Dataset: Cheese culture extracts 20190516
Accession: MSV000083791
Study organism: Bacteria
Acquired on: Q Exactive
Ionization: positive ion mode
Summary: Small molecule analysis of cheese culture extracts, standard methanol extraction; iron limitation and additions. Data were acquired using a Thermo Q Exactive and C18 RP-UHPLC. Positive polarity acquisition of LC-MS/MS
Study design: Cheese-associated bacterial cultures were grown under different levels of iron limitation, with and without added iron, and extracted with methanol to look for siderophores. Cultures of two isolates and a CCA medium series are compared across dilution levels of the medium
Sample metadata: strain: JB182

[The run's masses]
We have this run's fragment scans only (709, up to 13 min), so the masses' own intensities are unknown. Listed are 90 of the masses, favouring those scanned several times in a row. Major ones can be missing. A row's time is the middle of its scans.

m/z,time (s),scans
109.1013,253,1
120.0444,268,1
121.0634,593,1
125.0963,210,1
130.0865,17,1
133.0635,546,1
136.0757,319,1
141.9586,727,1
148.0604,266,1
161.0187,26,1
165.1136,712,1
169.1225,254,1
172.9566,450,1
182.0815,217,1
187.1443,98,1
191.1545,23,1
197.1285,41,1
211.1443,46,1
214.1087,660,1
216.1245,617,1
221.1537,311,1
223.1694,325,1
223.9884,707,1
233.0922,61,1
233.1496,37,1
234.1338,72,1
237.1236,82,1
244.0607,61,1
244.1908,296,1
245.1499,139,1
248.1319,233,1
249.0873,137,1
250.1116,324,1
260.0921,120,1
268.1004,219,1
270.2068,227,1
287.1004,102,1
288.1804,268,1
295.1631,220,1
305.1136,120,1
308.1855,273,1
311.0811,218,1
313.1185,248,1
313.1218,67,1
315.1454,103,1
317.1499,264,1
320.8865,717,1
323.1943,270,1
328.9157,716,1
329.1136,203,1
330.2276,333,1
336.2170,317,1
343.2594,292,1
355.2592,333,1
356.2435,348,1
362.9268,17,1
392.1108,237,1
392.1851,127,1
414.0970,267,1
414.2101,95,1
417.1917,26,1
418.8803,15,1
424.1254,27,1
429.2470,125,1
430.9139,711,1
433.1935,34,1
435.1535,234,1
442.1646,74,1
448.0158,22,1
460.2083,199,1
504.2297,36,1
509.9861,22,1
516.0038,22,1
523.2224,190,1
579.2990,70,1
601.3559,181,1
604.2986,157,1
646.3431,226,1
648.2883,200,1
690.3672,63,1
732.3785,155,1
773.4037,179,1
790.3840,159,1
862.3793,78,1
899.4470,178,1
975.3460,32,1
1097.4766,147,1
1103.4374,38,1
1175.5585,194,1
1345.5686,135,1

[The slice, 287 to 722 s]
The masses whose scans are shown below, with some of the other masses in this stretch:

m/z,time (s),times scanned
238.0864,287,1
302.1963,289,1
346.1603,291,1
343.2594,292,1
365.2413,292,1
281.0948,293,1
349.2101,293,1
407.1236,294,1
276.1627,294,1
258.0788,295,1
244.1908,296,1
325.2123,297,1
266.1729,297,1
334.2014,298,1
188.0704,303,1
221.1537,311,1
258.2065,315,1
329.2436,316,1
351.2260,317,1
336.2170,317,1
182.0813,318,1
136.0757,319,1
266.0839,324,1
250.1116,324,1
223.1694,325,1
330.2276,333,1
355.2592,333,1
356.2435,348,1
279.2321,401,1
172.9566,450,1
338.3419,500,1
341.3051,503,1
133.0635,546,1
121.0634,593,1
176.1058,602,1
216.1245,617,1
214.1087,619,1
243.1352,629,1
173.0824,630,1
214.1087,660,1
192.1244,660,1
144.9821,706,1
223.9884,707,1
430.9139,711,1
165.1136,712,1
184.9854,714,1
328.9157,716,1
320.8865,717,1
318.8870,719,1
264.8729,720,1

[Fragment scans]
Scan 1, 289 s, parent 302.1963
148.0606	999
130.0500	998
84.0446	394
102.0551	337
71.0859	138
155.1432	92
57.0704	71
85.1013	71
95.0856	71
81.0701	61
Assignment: Glu-C10:0, C15H27NO5, [M+H]+, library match (level 2). SMILES CCCCCCCCCC(=O)NC(CCC(=O)O)C(=O)O.
Peaks:
- 57.0704 = C4H9+
- 71.0859 = C5H11+
- 81.0701 = C6H9+
- 84.0446 = C4H6NO+
- 85.1013 = C6H13+
- 95.0856 = C7H11+
- 102.0551 = C4H8NO2+
- 130.0500 = C5H8NO3+
- 148.0606 = C5H10NO4+
- 155.1432 = C10H19O+

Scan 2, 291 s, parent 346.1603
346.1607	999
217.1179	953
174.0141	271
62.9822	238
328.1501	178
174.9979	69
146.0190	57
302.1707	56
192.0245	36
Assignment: Elutes with scan 1, and together they fit one molecule, C15H27NO5, as [M+H]+ there and [M+2Na-H]+ here. Without that clue: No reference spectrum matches. Candidate ion formulas, none certain: C14H24N3O7+ 0.27; C16H29NO3PS+ 0.11. Losses from the precursor: H2O to 328.1501, C5H7NO3 to 217.1179.

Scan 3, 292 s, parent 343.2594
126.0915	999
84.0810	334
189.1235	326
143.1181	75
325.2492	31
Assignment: C18H35N2O4+; most likely C18H34N2O4 as [M+H]+. No structure assigned. Class: Carboxylic acids and derivatives.
Peaks:
- 84.0810 = C5H10N+
- 126.0915 = C7H12NO+
- 143.1181 = C7H15N2O+
- 189.1235 = C8H17N2O3+
Ranked candidates for C18H34N2O4 [M+H]+:
- CCCCCCCCCC(=O)NC(CCCCNC(C)=O)C(=O)O (in silico): 0.17
- CCCCCCCCCC(=O)NCCCCC(NC(C)=O)C(=O)O (in silico): 0.06
- not listed: 0.77

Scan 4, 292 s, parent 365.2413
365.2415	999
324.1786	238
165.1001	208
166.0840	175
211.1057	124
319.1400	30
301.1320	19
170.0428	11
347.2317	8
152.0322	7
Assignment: Comes out with scan 3, and the two masses fit one molecule, C18H34N2O4, as [M+H]+ there and [M+Na]+ here. That would make the ion C18H34N2NaO4+.
Peaks:
- 165.1001 = C7H14N2NaO+
- 166.0840 = C7H13NNaO2+
- 170.0428 = C5H9NNaO4+
- 211.1057 = C8H16N2NaO3+
- 365.2415 = C18H34N2NaO4+ (precursor)
Ranked candidates for C18H34N2O4 [M+Na]+:
- CCCCCCCCCC(=O)NC(CCCCNC(C)=O)C(=O)O (in silico): 0.23
- not listed: 0.77

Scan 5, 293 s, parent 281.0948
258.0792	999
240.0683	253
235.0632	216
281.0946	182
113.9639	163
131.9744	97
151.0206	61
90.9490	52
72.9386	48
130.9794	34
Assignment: Probably not a sample metabolite as such: iron adduct ion, FeC12H21N2O2+.

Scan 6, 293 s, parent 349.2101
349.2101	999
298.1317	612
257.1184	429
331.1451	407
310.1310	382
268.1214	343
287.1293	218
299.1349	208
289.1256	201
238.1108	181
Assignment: The ion is C17H30N2NaO4+. A better scan would help confirm this. Some main peaks are unassigned, so the spectrum may be mixed.

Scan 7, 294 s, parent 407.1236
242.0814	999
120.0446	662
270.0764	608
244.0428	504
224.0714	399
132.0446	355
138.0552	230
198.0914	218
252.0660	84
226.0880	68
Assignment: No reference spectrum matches. Candidate ion formulas, none certain: C14H23N4O8S+ 0.31. Small ions: 138.0552 C7H8NO2+.

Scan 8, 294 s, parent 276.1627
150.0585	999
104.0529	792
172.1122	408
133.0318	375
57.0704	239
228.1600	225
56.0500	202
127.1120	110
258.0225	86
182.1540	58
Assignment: Neutral formula C13H25NO3S ([M+H]+); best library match Met-C8:0, SMILES CCCCCCCC(=O)NC(CCSC)C(=O)O.
Peaks:
- 56.0500 = C3H6N+
- 57.0704 = C4H9+
- 104.0529 = C4H10NS+
- 127.1120 = C8H15O+
- 133.0318 = C5H9O2S+
- 150.0585 = C5H12NO2S+
- 182.1540 = C11H20NO+ (loss of C2H6O2S)
- 228.1600 = C12H22NO3+ (loss of CH4S)

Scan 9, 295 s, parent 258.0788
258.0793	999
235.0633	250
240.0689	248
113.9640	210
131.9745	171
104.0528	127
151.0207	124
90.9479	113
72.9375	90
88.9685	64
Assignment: Probably not a sample metabolite as such: iron adduct ion, FeC10H20NO3+.

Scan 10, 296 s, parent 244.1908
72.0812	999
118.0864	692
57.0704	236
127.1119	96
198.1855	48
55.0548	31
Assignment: C13H26NO3+; most likely C13H25NO3 as [M+H]+. No structure assigned. Class: Carboxylic acids and derivatives.
Peaks:
- 57.0704 = C4H9+
- 72.0812 = C4H10N+
- 118.0864 = C5H12NO2+
- 127.1119 = C8H15O+
- 198.1855 = C12H24NO+ (loss of CH2O2)
Ranked candidates for C13H25NO3 [M+H]+:
- 2-(octanoylamino)pentanoic acid, CCCCCCCC(=O)NC(CCC)C(=O)O: 0.43
- Val-C8:0, CCCCCCCC(=O)NC(C(=O)O)C(C)C: 0.11
- not listed: 0.46

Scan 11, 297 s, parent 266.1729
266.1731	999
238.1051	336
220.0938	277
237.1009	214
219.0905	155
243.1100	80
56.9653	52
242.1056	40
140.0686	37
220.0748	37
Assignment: Appears at about the same time as scan 10, and together they fit one molecule, C13H25NO3, as [M+H]+ there and [M+Na]+ here. The ion is then C13H25NNaO3+.

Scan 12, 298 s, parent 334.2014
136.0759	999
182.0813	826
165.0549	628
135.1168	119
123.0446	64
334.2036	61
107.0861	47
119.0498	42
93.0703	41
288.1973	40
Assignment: C19H28NO4+; most likely C19H27NO4 as [M+H]+. No structure assigned. Class: Carboxylic acids and derivatives.
Peaks:
- 93.0703 = C7H9+
- 107.0861 = C8H11+
- 119.0498 = C8H7O+
- 123.0446 = C7H7O2+
- 135.1168 = C10H15+
- 136.0759 = C8H10NO+
- 165.0549 = C9H9O3+
- 182.0813 = C9H12NO3+
- 334.2036 = C19H28NO4+ (precursor)

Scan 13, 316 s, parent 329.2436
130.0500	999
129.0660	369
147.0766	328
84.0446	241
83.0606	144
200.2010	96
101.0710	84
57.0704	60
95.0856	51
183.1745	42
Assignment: Level 2: C17H32N2O4 | [M+H]+ | C(CCCCCC)CCCCC(=O)NC(CCC(N)=O)C(=O)O Chain isomers are possible.
Peaks:
- 57.0704 = C4H9+
- 83.0606 = C4H7N2+
- 84.0446 = C4H6NO+
- 95.0856 = C7H11+
- 101.0710 = C4H9N2O+
- 129.0660 = C5H9N2O2+
- 130.0500 = C5H8NO3+
- 147.0766 = C5H11N2O3+
- 183.1745 = C12H23O+
- 200.2010 = C12H26NO+

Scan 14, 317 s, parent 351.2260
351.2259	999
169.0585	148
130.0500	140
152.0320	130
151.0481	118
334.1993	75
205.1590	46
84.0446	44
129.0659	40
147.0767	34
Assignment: Appears at about the same time as scan 13, and the two masses fit one molecule, C17H32N2O4, as [M+H]+ there and [M+Na]+ here. Without that clue: Tentatively 5-amino-2-(dodecanoylamino)-5-oxopentanoic acid, CCCCCCCCCCCC(=O)NC(CCC(N)=O)C(=O)O or a related isomer (C17H32N2O4, [M+Na]+). Class: Carboxylic acids and derivatives.
Peaks:
- 84.0446 = C4H6NO+
- 129.0659 = C5H9N2O2+
- 130.0500 = C5H8NO3+
- 147.0767 = C5H11N2O3+
- 151.0481 = C5H8N2NaO2+
- 152.0320 = C5H7NNaO3+
- 169.0585 = C5H10N2NaO3+
- 205.1590 = C14H21O+
- 334.1993 = C17H29NNaO4+ (loss of NH3)
- 351.2259 = C17H32N2NaO4+ (precursor)

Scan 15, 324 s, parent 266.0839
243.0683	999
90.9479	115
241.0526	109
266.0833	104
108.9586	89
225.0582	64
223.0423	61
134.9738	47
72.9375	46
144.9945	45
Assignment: Probably not a sample metabolite as such: iron adduct ion, FeC12H20NO2+.

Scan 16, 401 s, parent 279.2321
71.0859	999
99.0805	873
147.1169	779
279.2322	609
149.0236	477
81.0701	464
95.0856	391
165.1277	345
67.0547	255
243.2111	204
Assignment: The ion is C18H31O2+. Class: Fatty Acyls.
Peaks:
- 67.0547 = C5H7+
- 71.0859 = C5H11+
- 81.0701 = C6H9+
- 95.0856 = C7H11+
- 99.0805 = C6H11O+
- 147.1169 = C11H15+
- 165.1277 = C11H17O+
- 243.2111 = C18H27+ (loss of 2 H2O)
- 279.2322 = C18H31O2+ (precursor)

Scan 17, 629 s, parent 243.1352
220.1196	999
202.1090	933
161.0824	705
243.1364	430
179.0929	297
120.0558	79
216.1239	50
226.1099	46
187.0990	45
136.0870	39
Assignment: The ion is C12H15N6+. This ion alone may not settle the call.
Peaks:
- 120.0558 = C6H6N3+
- 161.0824 = C8H9N4+ (loss of C4H6N2)
- 187.0990 = C10H11N4+ (loss of C2H4N2)
- 202.1090 = C10H12N5+ (loss of C2H3N)
- 216.1239 = C11H14N5+ (loss of HCN)
- 226.1099 = C12H12N5+ (loss of NH3)
- 243.1364 = C12H15N6+ (precursor)

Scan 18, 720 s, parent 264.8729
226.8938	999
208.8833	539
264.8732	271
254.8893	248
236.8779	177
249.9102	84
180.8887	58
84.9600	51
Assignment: Reads as inorganic or metal-containing ion.

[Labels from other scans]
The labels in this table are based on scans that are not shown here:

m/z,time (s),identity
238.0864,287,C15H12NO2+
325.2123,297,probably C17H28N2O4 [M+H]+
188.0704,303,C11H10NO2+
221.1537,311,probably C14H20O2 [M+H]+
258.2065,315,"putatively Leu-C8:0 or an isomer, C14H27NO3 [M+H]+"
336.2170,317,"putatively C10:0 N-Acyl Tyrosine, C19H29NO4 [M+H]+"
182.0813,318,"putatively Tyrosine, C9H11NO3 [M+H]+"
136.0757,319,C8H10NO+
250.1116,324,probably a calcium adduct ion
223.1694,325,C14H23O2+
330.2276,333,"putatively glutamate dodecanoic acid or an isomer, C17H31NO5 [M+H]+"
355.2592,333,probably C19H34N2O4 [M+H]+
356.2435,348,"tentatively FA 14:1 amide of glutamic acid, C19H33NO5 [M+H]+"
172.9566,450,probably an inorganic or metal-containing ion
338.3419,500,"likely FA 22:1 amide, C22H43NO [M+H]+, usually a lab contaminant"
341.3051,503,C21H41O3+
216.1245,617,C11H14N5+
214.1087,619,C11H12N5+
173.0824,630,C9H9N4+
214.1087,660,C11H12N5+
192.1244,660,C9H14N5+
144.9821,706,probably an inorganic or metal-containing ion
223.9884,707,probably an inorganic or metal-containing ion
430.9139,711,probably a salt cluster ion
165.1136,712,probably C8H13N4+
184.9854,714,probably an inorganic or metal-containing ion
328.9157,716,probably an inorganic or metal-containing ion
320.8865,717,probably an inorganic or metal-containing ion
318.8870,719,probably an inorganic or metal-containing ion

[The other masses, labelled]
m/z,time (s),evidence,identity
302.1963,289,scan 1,"putatively Glu-C10:0, C15H27NO5 [M+H]+"
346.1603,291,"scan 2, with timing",probably [M+2Na-H]+ of the molecule that gives 302.1963 (putatively Glu-C10:0)
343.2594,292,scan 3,probably C18H34N2O4 [M+H]+
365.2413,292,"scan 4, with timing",probably [M+Na]+ of the molecule that gives 343.2594 (C18H34N2O4)
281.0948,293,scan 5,probably an iron adduct ion
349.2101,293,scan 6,probably C17H30N2NaO4+ (the spectrum may be mixed)
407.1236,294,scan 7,unknown
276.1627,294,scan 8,"putatively Met-C8:0, C13H25NO3S [M+H]+"
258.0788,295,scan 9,probably an iron adduct ion
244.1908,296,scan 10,probably C13H25NO3 [M+H]+
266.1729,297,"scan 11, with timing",probably [M+Na]+ of the molecule that gives 244.1908 (C13H25NO3)
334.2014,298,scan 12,probably C19H27NO4 [M+H]+
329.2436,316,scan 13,"putatively CCCCCCCCCCCC(=O)NC(CCC(N)=O)C(=O)O or an isomer, C17H32N2O4 [M+H]+"
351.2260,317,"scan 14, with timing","tentatively 5-amino-2-(dodecanoylamino)-5-oxopentanoic acid or an isomer, C17H32N2O4 [M+Na]+, though it may just be [M+Na]+ of the molecule that gives 329.2436 (putatively CCCCCCCCCCCC(=O)NC(CCC(N)=O)C(=O)O or an isomer)"
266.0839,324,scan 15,probably an iron adduct ion
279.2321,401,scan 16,C18H31O2+
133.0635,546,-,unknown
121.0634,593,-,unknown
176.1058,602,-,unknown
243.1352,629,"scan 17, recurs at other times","probably C12H15N6+ (perhaps background, or a peak's tail)"
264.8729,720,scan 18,probably an inorganic or metal-containing ion

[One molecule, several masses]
- At 289 s, 2 masses probably come from one molecule, putatively Glu-C10:0 (C15H27NO5): 302.1963 [M+H]+ and 346.1603 [M+2Na-H]+.
- At 292 s, 2 masses probably come from one molecule, C18H34N2O4: 343.2594 [M+H]+ and 365.2413 [M+Na]+.
- At 296 s, 2 masses probably come from one molecule, C13H25NO3: 244.1908 [M+H]+ and 266.1729 [M+Na]+.